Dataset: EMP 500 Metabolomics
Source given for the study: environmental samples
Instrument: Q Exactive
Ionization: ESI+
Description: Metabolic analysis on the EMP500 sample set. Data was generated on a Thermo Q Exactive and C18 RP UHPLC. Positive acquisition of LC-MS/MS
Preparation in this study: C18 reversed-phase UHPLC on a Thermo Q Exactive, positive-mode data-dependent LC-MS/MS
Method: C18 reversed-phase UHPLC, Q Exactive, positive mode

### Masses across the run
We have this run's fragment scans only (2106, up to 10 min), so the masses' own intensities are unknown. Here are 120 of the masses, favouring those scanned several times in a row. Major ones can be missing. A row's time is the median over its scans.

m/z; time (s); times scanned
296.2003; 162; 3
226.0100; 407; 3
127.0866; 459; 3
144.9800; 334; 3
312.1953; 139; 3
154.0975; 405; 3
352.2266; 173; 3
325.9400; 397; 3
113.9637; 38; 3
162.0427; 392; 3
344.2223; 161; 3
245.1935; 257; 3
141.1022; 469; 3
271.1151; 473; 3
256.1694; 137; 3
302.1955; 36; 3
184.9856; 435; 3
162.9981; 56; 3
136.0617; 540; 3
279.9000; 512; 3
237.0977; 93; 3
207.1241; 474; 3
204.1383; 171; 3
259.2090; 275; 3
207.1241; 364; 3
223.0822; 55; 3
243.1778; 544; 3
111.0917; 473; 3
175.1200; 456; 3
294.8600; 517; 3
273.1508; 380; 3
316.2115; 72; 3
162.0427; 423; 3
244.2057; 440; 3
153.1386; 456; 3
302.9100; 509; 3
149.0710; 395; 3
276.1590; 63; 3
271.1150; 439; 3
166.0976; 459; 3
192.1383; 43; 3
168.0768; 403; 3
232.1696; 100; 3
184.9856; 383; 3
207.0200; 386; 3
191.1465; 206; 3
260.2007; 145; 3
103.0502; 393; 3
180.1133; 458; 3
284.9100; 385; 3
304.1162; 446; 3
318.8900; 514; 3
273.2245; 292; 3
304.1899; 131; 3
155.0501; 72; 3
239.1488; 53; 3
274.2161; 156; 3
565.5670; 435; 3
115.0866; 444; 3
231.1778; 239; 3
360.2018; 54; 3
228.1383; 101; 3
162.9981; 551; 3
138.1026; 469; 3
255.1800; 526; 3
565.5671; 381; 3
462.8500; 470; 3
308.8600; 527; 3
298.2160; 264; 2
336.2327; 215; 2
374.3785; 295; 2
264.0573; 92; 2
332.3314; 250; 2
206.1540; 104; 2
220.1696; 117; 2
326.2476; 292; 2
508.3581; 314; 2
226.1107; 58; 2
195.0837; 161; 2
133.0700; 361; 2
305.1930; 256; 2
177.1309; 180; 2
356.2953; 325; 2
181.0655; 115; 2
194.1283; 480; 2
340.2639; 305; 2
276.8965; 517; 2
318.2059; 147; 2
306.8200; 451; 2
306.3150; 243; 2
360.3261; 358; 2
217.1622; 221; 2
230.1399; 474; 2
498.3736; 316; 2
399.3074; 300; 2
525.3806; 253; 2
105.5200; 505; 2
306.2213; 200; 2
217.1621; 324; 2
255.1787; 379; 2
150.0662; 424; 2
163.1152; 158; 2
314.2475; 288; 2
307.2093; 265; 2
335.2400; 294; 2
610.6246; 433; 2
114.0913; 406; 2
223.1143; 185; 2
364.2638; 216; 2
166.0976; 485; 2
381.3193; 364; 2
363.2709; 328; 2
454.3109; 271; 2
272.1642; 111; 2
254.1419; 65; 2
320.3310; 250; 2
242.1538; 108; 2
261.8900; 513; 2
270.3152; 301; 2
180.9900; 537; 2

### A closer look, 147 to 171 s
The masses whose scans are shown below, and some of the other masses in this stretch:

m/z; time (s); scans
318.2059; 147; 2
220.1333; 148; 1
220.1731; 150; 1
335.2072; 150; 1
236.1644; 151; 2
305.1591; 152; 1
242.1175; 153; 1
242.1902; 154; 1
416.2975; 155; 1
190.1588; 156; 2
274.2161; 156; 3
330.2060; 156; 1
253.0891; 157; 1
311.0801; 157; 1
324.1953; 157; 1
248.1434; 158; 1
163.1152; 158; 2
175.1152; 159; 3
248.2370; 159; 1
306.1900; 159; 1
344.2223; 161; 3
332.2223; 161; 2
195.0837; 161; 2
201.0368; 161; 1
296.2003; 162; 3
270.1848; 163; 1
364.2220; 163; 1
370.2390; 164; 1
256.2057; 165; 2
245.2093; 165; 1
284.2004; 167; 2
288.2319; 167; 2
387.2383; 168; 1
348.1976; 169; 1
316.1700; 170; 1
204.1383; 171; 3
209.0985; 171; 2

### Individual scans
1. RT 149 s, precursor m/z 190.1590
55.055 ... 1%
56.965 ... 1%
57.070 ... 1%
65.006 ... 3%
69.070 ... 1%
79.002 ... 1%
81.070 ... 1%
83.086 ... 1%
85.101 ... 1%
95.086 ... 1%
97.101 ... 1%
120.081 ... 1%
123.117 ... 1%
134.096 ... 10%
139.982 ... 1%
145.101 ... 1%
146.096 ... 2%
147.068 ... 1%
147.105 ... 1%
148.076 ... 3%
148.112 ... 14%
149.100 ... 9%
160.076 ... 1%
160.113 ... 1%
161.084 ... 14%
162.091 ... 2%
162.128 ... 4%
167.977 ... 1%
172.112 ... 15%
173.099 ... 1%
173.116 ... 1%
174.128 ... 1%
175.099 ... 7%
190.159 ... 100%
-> Ion formula C13H20N+; adduct and structure open.

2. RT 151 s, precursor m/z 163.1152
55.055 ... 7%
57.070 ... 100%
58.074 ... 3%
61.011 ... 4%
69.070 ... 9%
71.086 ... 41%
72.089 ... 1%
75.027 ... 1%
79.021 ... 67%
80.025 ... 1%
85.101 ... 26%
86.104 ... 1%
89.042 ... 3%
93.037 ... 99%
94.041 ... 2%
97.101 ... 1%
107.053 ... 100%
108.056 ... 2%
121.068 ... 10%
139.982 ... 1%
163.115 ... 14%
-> C8H19OS+; most likely C8H18OS as [M+H]+. No structure assigned.
Fragment ions: 163.115: C8H19OS+ (precursor) | 121.068: C5H13OS+ (C3H6 lost) | 107.053: C4H11OS+ (C4H8 lost) | 93.037: C3H9OS+ (C5H10 lost) | 85.101: C6H13+ (C2H6OS lost) | 79.021: C2H7OS+ (C6H12 lost) | 71.086: C5H11+ (C3H8OS lost) | 69.070: C5H9+ | 57.070: C4H9+ (C4H10OS lost) | 55.055: C4H7+

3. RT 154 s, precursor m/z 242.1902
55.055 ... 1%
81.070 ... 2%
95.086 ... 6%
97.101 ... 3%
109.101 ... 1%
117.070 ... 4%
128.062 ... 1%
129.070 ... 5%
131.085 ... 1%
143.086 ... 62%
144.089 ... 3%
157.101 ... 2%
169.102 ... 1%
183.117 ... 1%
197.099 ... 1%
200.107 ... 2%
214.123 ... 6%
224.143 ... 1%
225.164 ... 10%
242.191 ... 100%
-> Ion formula C17H24N+; adduct and structure open.
Fragment ions: 242.191: C17H24N+ (precursor) | 225.164: C17H21+ (NH3 lost) | 143.086: C11H11+ (C6H13N lost) | 129.070: C10H9+ (C7H15N lost) | 117.070: C9H9+ (C8H15N lost) | 97.101: C7H13+ (C10H11N lost) | 95.086: C7H11+ (C10H13N lost)

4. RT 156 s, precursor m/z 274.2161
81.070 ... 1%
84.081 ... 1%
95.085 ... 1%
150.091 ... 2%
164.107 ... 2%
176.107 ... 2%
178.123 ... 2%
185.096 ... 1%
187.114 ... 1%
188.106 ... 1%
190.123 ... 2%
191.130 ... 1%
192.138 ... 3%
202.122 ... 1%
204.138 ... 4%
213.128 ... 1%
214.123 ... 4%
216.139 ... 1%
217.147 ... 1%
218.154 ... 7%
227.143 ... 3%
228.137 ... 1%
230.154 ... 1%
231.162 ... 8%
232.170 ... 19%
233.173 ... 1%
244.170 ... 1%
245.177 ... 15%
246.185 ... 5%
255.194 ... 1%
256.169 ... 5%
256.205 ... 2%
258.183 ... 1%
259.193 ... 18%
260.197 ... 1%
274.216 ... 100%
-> Ion formula C18H28NO+; adduct and structure open.
Fragment ions: 274.216: C18H28NO+ (precursor) | 259.193: C17H25NO+• | 256.205: C18H26N+ (H2O lost) | 246.185: C16H24NO+ (C2H4 lost) | 245.177: C16H23NO+• | 244.170: C16H22NO+ (C2H6 lost) | 232.170: C15H22NO+ (C3H6 lost) | 231.162: C15H21NO+• | 230.154: C15H20NO+ (C3H8 lost) | 218.154: C14H20NO+ (C4H8 lost) | 216.139: C14H18NO+ (C4H10 lost) | 204.138: C13H18NO+ (C5H10 lost) | 202.122: C13H16NO+ (C5H12 lost) | 192.138: C12H18NO+ (C6H10 lost) | 190.123: C12H16NO+ (C6H12 lost) | 188.106: C12H14NO+ (C6H14 lost) | 178.123: C11H16NO+ (C7H12 lost) | 176.107: C11H14NO+ (C7H14 lost) | 164.107: C10H14NO+ (C8H14 lost) | 150.091: C9H12NO+ (C9H16 lost) | 95.085: C7H11+ (C11H17NO lost) | 84.081: C5H10N+ (C13H18O lost) | 81.070: C6H9+ (C12H19NO lost)

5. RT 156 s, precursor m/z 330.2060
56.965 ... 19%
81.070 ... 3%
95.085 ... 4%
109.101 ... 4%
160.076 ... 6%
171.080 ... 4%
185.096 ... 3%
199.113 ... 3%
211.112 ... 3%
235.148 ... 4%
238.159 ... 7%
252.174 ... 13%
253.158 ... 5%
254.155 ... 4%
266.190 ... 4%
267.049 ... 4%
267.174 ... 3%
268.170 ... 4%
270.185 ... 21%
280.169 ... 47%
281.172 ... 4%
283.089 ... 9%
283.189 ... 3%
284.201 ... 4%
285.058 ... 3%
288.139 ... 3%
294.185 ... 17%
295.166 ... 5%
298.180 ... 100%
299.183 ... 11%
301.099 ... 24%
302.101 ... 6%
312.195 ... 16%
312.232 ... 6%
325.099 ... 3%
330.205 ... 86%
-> C20H28NO3+; most likely C20H27NO3 as [M+H]+. No structure assigned.
Fragment ions: 330.205: C20H28NO3+ (precursor) | 312.195: C20H26NO2+ (H2O lost) | 298.180: C19H24NO2+ (CH4O lost) | 294.185: C20H24NO+ (2 H2O lost) | 280.169: C19H22NO+ | 270.185: C18H24NO+ (C2H4O2 lost) | 253.158: C18H21O+ (C2H7NO2 lost) | 252.174: C18H22N+ (C2H6O3 lost) | 238.159: C17H20N+ (C3H8O3 lost) | 235.148: C18H19+ | 171.080: C12H11O+ (C8H17NO2 lost) | 160.076: C10H10NO+ (C10H18O2 lost) | 109.101: C8H13+ | 95.085: C7H11+

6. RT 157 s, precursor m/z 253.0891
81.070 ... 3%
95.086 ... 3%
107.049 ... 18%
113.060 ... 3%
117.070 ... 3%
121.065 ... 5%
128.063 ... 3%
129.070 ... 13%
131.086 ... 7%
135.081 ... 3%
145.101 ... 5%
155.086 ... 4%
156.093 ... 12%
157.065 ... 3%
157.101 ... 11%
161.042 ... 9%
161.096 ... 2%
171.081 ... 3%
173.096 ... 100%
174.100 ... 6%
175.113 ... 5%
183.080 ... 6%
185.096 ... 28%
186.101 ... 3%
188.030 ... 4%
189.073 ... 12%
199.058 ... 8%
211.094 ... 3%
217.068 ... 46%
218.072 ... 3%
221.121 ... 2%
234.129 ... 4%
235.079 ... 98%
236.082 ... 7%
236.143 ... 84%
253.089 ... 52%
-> Tentative composition C13H17O3S+.
Fragment ions: 253.089: C13H17O3S+ (precursor) | 235.079: C13H15O2S+ (H2O lost) | 217.068: C13H13OS+ (2 H2O lost) | 199.058: C13H11S+ (3 H2O lost) | 189.073: C12H13S+ (CH2O2 + H2O lost) | 185.096: C13H13O+ | 183.080: C13H11O+ | 175.113: C12H15O+ (CH2O2S lost) | 173.096: C12H13O+ (CH4O2S lost) | 161.042: C10H9S+ (C3H8O3 lost) | 157.101: C12H13+ (CH4O3S lost) | 156.093: C12H12+• | 145.101: C11H13+ (C2H4O3S lost) | 131.086: C10H11+ (C3H6O3S lost) | 129.070: C10H9+ (C3H8O3S lost) | 121.065: C8H9O+ (C5H8O2S lost) | 107.049: C7H7O+ (C6H10O2S lost)

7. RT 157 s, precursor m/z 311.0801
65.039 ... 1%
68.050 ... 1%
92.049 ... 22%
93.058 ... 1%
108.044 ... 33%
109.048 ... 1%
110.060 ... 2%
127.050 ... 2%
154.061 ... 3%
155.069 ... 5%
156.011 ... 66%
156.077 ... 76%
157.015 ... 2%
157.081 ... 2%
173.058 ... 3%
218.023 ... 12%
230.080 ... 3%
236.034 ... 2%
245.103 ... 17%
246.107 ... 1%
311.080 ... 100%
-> [M+H]+ of Sulfadimethoxine (C12H14N4O4S); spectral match. COc1cc(NS(=O)(=O)c2ccc(N)cc2)nc(OC)n1 The spectrum does not separate it from Sulfadoxine (COc1ncnc(NS(=O)(=O)c2ccc(N)cc2)c1OC).
Fragment ions: 311.080: C12H15N4O4S+ (precursor) | 245.103: C12H13N4O2+ (H2O2S lost) | 218.023: C6H8N3O4S+ (C6H7N lost) | 156.077: C6H10N3O2+ (C6H5NO2S lost) | 156.011: C6H6NO2S+ (C6H9N3O2 lost) | 154.061: C6H8N3O2+ (C6H7NO2S lost) | 127.050: C5H7N2O2+ (C7H8N2O2S lost) | 110.060: C6H8NO+ | 108.044: C6H6NO+ | 92.049: C6H6N+ | 65.039: C5H5+

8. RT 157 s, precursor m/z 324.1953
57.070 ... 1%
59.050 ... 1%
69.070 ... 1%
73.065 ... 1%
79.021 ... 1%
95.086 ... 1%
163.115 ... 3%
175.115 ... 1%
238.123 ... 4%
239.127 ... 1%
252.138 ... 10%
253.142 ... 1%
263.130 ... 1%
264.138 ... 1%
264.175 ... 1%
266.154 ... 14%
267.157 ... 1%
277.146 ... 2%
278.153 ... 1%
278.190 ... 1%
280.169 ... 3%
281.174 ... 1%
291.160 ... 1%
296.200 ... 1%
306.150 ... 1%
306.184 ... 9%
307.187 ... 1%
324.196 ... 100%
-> Tentative composition C21H26NO2+.
Fragment ions: 324.196: C21H26NO2+ (precursor) | 306.184: C21H24NO+ (H2O lost) | 296.200: C20H26NO+ (CO lost) | 280.169: C19H22NO+ (C2H4O lost) | 278.190: C20H24N+ (CH2O2 lost) | 278.153: C19H20NO+ (C2H6O lost) | 277.146: C19H19NO+• | 266.154: C18H20NO+ (C3H6O lost) | 264.175: C19H22N+ (C2H4O2 lost) | 252.138: C17H18NO+ (C4H8O lost) | 238.123: C16H16NO+ (C5H10O lost) | 73.065: C4H9O+ | 69.070: C5H9+ | 59.050: C3H7O+ | 57.070: C4H9+

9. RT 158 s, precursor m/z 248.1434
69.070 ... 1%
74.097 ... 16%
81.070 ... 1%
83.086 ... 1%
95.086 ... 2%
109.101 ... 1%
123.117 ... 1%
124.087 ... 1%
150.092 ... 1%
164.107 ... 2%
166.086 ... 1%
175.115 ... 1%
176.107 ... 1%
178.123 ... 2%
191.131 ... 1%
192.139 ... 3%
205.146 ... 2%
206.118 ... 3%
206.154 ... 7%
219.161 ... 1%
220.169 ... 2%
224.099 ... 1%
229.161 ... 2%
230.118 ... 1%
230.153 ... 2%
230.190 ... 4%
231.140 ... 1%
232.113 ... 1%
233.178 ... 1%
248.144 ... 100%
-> Tentative composition C18H18N+. This ion alone may not settle the call.

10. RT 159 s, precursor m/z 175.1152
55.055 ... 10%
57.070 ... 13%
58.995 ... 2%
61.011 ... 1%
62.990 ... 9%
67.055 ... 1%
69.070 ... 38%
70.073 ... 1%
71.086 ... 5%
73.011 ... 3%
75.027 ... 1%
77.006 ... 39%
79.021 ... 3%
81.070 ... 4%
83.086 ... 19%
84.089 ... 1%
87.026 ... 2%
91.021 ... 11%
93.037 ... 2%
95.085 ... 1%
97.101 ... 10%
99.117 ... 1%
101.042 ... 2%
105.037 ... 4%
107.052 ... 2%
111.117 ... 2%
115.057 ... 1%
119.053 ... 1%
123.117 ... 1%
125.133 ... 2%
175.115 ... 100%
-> C9H19OS+; most likely C9H18OS as [M+H]+. No structure assigned.
Fragment ions: 175.115: C9H19OS+ (precursor) | 125.133: C9H17+ (H2OS lost) | 111.117: C8H15+ (CH4OS lost) | 107.052: C4H11OS+ (C5H8 lost) | 105.037: C4H9OS+ (C5H10 lost) | 101.042: C5H9S+ (C4H10O lost) | 97.101: C7H13+ (C2H6OS lost) | 93.037: C3H9OS+ (C6H10 lost) | 91.021: C3H7OS+ (C6H12 lost) | 87.026: C4H7S+ (C5H12O lost) | 83.086: C6H11+ (C3H8OS lost) | 81.070: C6H9+ | 79.021: C2H7OS+ (C7H12 lost) | 77.006: C2H5OS+ (C7H14 lost) | 73.011: C3H5S+ (C6H14O lost) | 71.086: C5H11+ (C4H8OS lost) | 69.070: C5H9+ (C4H10OS lost) | 62.990: CH3OS+ (C8H16 lost) | 58.995: C2H3S+ (C7H16O lost) | 57.070: C4H9+ (C5H10OS lost) | 55.055: C4H7+ (C5H12OS lost)

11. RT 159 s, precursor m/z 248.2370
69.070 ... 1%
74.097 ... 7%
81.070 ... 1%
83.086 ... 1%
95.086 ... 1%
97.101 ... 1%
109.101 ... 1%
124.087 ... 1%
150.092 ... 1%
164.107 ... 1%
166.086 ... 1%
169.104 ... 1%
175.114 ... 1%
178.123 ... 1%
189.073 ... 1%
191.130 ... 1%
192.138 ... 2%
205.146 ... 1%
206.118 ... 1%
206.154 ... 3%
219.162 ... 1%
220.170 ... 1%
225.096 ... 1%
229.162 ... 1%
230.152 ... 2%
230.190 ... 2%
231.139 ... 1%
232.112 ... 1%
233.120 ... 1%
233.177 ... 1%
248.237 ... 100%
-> Tentative composition C17H30N+.

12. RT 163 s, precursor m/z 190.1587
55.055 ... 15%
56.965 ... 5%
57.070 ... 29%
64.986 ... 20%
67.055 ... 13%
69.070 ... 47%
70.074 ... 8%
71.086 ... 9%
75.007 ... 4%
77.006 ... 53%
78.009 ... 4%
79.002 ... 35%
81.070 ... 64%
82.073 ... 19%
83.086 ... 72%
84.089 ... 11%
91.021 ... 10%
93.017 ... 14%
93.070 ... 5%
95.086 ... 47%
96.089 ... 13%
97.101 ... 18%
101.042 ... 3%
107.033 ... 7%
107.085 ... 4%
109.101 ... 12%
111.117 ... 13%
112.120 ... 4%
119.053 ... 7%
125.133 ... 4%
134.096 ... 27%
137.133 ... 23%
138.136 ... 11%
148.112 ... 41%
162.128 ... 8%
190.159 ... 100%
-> Tentative composition C13H20N+.
Fragment ions: 190.159: C13H20N+ (precursor) | 162.128: C11H16N+ (C2H4 lost) | 148.112: C10H14N+ (C3H6 lost) | 137.133: C10H17+ (C3H3N lost) | 134.096: C9H12N+ (C4H8 lost) | 125.133: C9H17+ (C4H3N lost) | 111.117: C8H15+ (C5H5N lost) | 109.101: C8H13+ (C5H7N lost) | 107.085: C8H11+ (C5H9N lost) | 97.101: C7H13+ (C6H7N lost) | 95.086: C7H11+ (C6H9N lost) | 93.070: C7H9+ (C6H11N lost) | 83.086: C6H11+ (C7H9N lost) | 81.070: C6H9+ (C7H11N lost) | 71.086: C5H11+ (C8H9N lost) | 69.070: C5H9+ (C8H11N lost) | 67.055: C5H7+ (C8H13N lost) | 57.070: C4H9+ (C9H11N lost) | 55.055: C4H7+ (C9H13N lost)
Ranked candidates for C13H19N [M+H]+: 4-[(E)-5-isocyanopent-4-en-2-yl]-1-methylcyclohexene, [C-]#[N+]C=CCC(C)C1CC=C(C)CC1 (0.10) | CC(C)=C1CCC(C)CC1C=CC#N (0.07) | CC1=C(C)CC2(C#N)CCCCC2C1 (0.05) | 4-methyl-1-pent-3-ynylcyclohexane-1-carbonitrile, CC#CCCC1(C#N)CCC(C)CC1 (0.04) | other (0.74)

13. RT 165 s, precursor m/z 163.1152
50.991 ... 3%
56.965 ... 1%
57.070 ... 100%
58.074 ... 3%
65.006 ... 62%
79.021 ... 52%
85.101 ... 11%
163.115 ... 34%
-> C8H19OS+; most likely C8H18OS as [M+H]+. No structure assigned.
Fragment ions: 163.115: C8H19OS+ (precursor) | 85.101: C6H13+ (C2H6OS lost) | 79.021: C2H7OS+ (C6H12 lost) | 65.006: CH5OS+ (C7H14 lost) | 57.070: C4H9+ (C4H10OS lost)

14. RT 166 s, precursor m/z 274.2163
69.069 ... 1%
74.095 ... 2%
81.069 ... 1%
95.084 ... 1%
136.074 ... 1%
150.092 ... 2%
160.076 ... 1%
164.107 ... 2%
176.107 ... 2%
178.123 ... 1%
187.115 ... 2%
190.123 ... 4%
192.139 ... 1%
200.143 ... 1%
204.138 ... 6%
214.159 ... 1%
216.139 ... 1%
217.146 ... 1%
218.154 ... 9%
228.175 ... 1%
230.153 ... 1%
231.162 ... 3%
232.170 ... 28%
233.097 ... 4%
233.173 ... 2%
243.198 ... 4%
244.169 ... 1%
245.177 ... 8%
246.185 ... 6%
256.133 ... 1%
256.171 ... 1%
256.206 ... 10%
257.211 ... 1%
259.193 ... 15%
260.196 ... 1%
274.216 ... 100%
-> C18H28NO+; most likely C18H27NO as [M+H]+. No structure assigned.
Fragment ions: 274.216: C18H28NO+ (precursor) | 259.193: C17H25NO+• | 256.206: C18H26N+ (H2O lost) | 246.185: C16H24NO+ (C2H4 lost) | 245.177: C16H23NO+• | 243.198: C17H25N+• | 232.170: C15H22NO+ (C3H6 lost) | 231.162: C15H21NO+• | 230.153: C15H20NO+ (C3H8 lost) | 218.154: C14H20NO+ (C4H8 lost) | 216.139: C14H18NO+ (C4H10 lost) | 214.159: C15H20N+ (C3H8O lost) | 204.138: C13H18NO+ (C5H10 lost) | 200.143: C14H18N+ (C4H10O lost) | 192.139: C12H18NO+ (C6H10 lost) | 190.123: C12H16NO+ (C6H12 lost) | 176.107: C11H14NO+ (C7H14 lost) | 164.107: C10H14NO+ (C8H14 lost) | 160.076: C10H10NO+ (C8H18 lost) | 150.092: C9H12NO+ (C9H16 lost)

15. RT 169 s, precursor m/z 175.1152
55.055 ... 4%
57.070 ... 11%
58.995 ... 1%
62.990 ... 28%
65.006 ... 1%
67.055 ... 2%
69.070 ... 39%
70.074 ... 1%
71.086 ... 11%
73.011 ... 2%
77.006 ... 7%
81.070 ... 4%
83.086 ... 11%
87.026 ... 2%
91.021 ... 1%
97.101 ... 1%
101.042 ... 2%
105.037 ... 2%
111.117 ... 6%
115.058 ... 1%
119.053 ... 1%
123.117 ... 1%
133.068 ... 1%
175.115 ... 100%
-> C9H19OS+; most likely C9H18OS as [M+H]+. No structure assigned.
Fragment ions: 175.115: C9H19OS+ (precursor) | 111.117: C8H15+ (CH4OS lost) | 105.037: C4H9OS+ (C5H10 lost) | 101.042: C5H9S+ (C4H10O lost) | 87.026: C4H7S+ (C5H12O lost) | 83.086: C6H11+ (C3H8OS lost) | 81.070: C6H9+ | 77.006: C2H5OS+ (C7H14 lost) | 73.011: C3H5S+ (C6H14O lost) | 71.086: C5H11+ (C4H8OS lost) | 69.070: C5H9+ (C4H10OS lost) | 67.055: C5H7+ | 62.990: CH3OS+ (C8H16 lost) | 57.070: C4H9+ (C5H10OS lost) | 55.055: C4H7+ (C5H12OS lost)

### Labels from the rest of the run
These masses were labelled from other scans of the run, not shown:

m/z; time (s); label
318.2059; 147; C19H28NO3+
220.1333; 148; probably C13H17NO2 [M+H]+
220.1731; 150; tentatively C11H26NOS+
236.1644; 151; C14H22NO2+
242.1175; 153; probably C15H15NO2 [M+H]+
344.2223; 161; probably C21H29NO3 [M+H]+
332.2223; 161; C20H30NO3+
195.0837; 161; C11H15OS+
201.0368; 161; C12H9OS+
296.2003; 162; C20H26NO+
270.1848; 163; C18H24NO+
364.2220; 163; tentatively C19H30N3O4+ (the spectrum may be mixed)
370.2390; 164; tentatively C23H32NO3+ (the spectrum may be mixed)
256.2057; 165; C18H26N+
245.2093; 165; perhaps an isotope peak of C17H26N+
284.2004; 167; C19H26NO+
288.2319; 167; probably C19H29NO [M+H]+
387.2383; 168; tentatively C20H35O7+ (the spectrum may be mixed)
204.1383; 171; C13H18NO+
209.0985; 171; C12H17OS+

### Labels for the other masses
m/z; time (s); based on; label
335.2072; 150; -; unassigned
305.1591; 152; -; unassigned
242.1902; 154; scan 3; C17H24N+
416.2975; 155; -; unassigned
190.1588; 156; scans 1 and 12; probably C13H20N+
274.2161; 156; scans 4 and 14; probably C18H27NO [M+H]+
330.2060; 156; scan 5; probably C20H27NO3 [M+H]+
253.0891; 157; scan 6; tentatively C13H17O3S+
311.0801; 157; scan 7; putatively Sulfadimethoxine or an isomer, C12H14N4O4S [M+H]+, often an added standard
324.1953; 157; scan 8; tentatively C21H26NO2+
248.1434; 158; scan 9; tentatively C18H18N+
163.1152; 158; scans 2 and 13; probably C8H18OS [M+H]+
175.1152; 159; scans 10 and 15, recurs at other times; probably C9H18OS [M+H]+ (perhaps background, or a peak's tail)
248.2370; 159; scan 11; tentatively C17H30N+
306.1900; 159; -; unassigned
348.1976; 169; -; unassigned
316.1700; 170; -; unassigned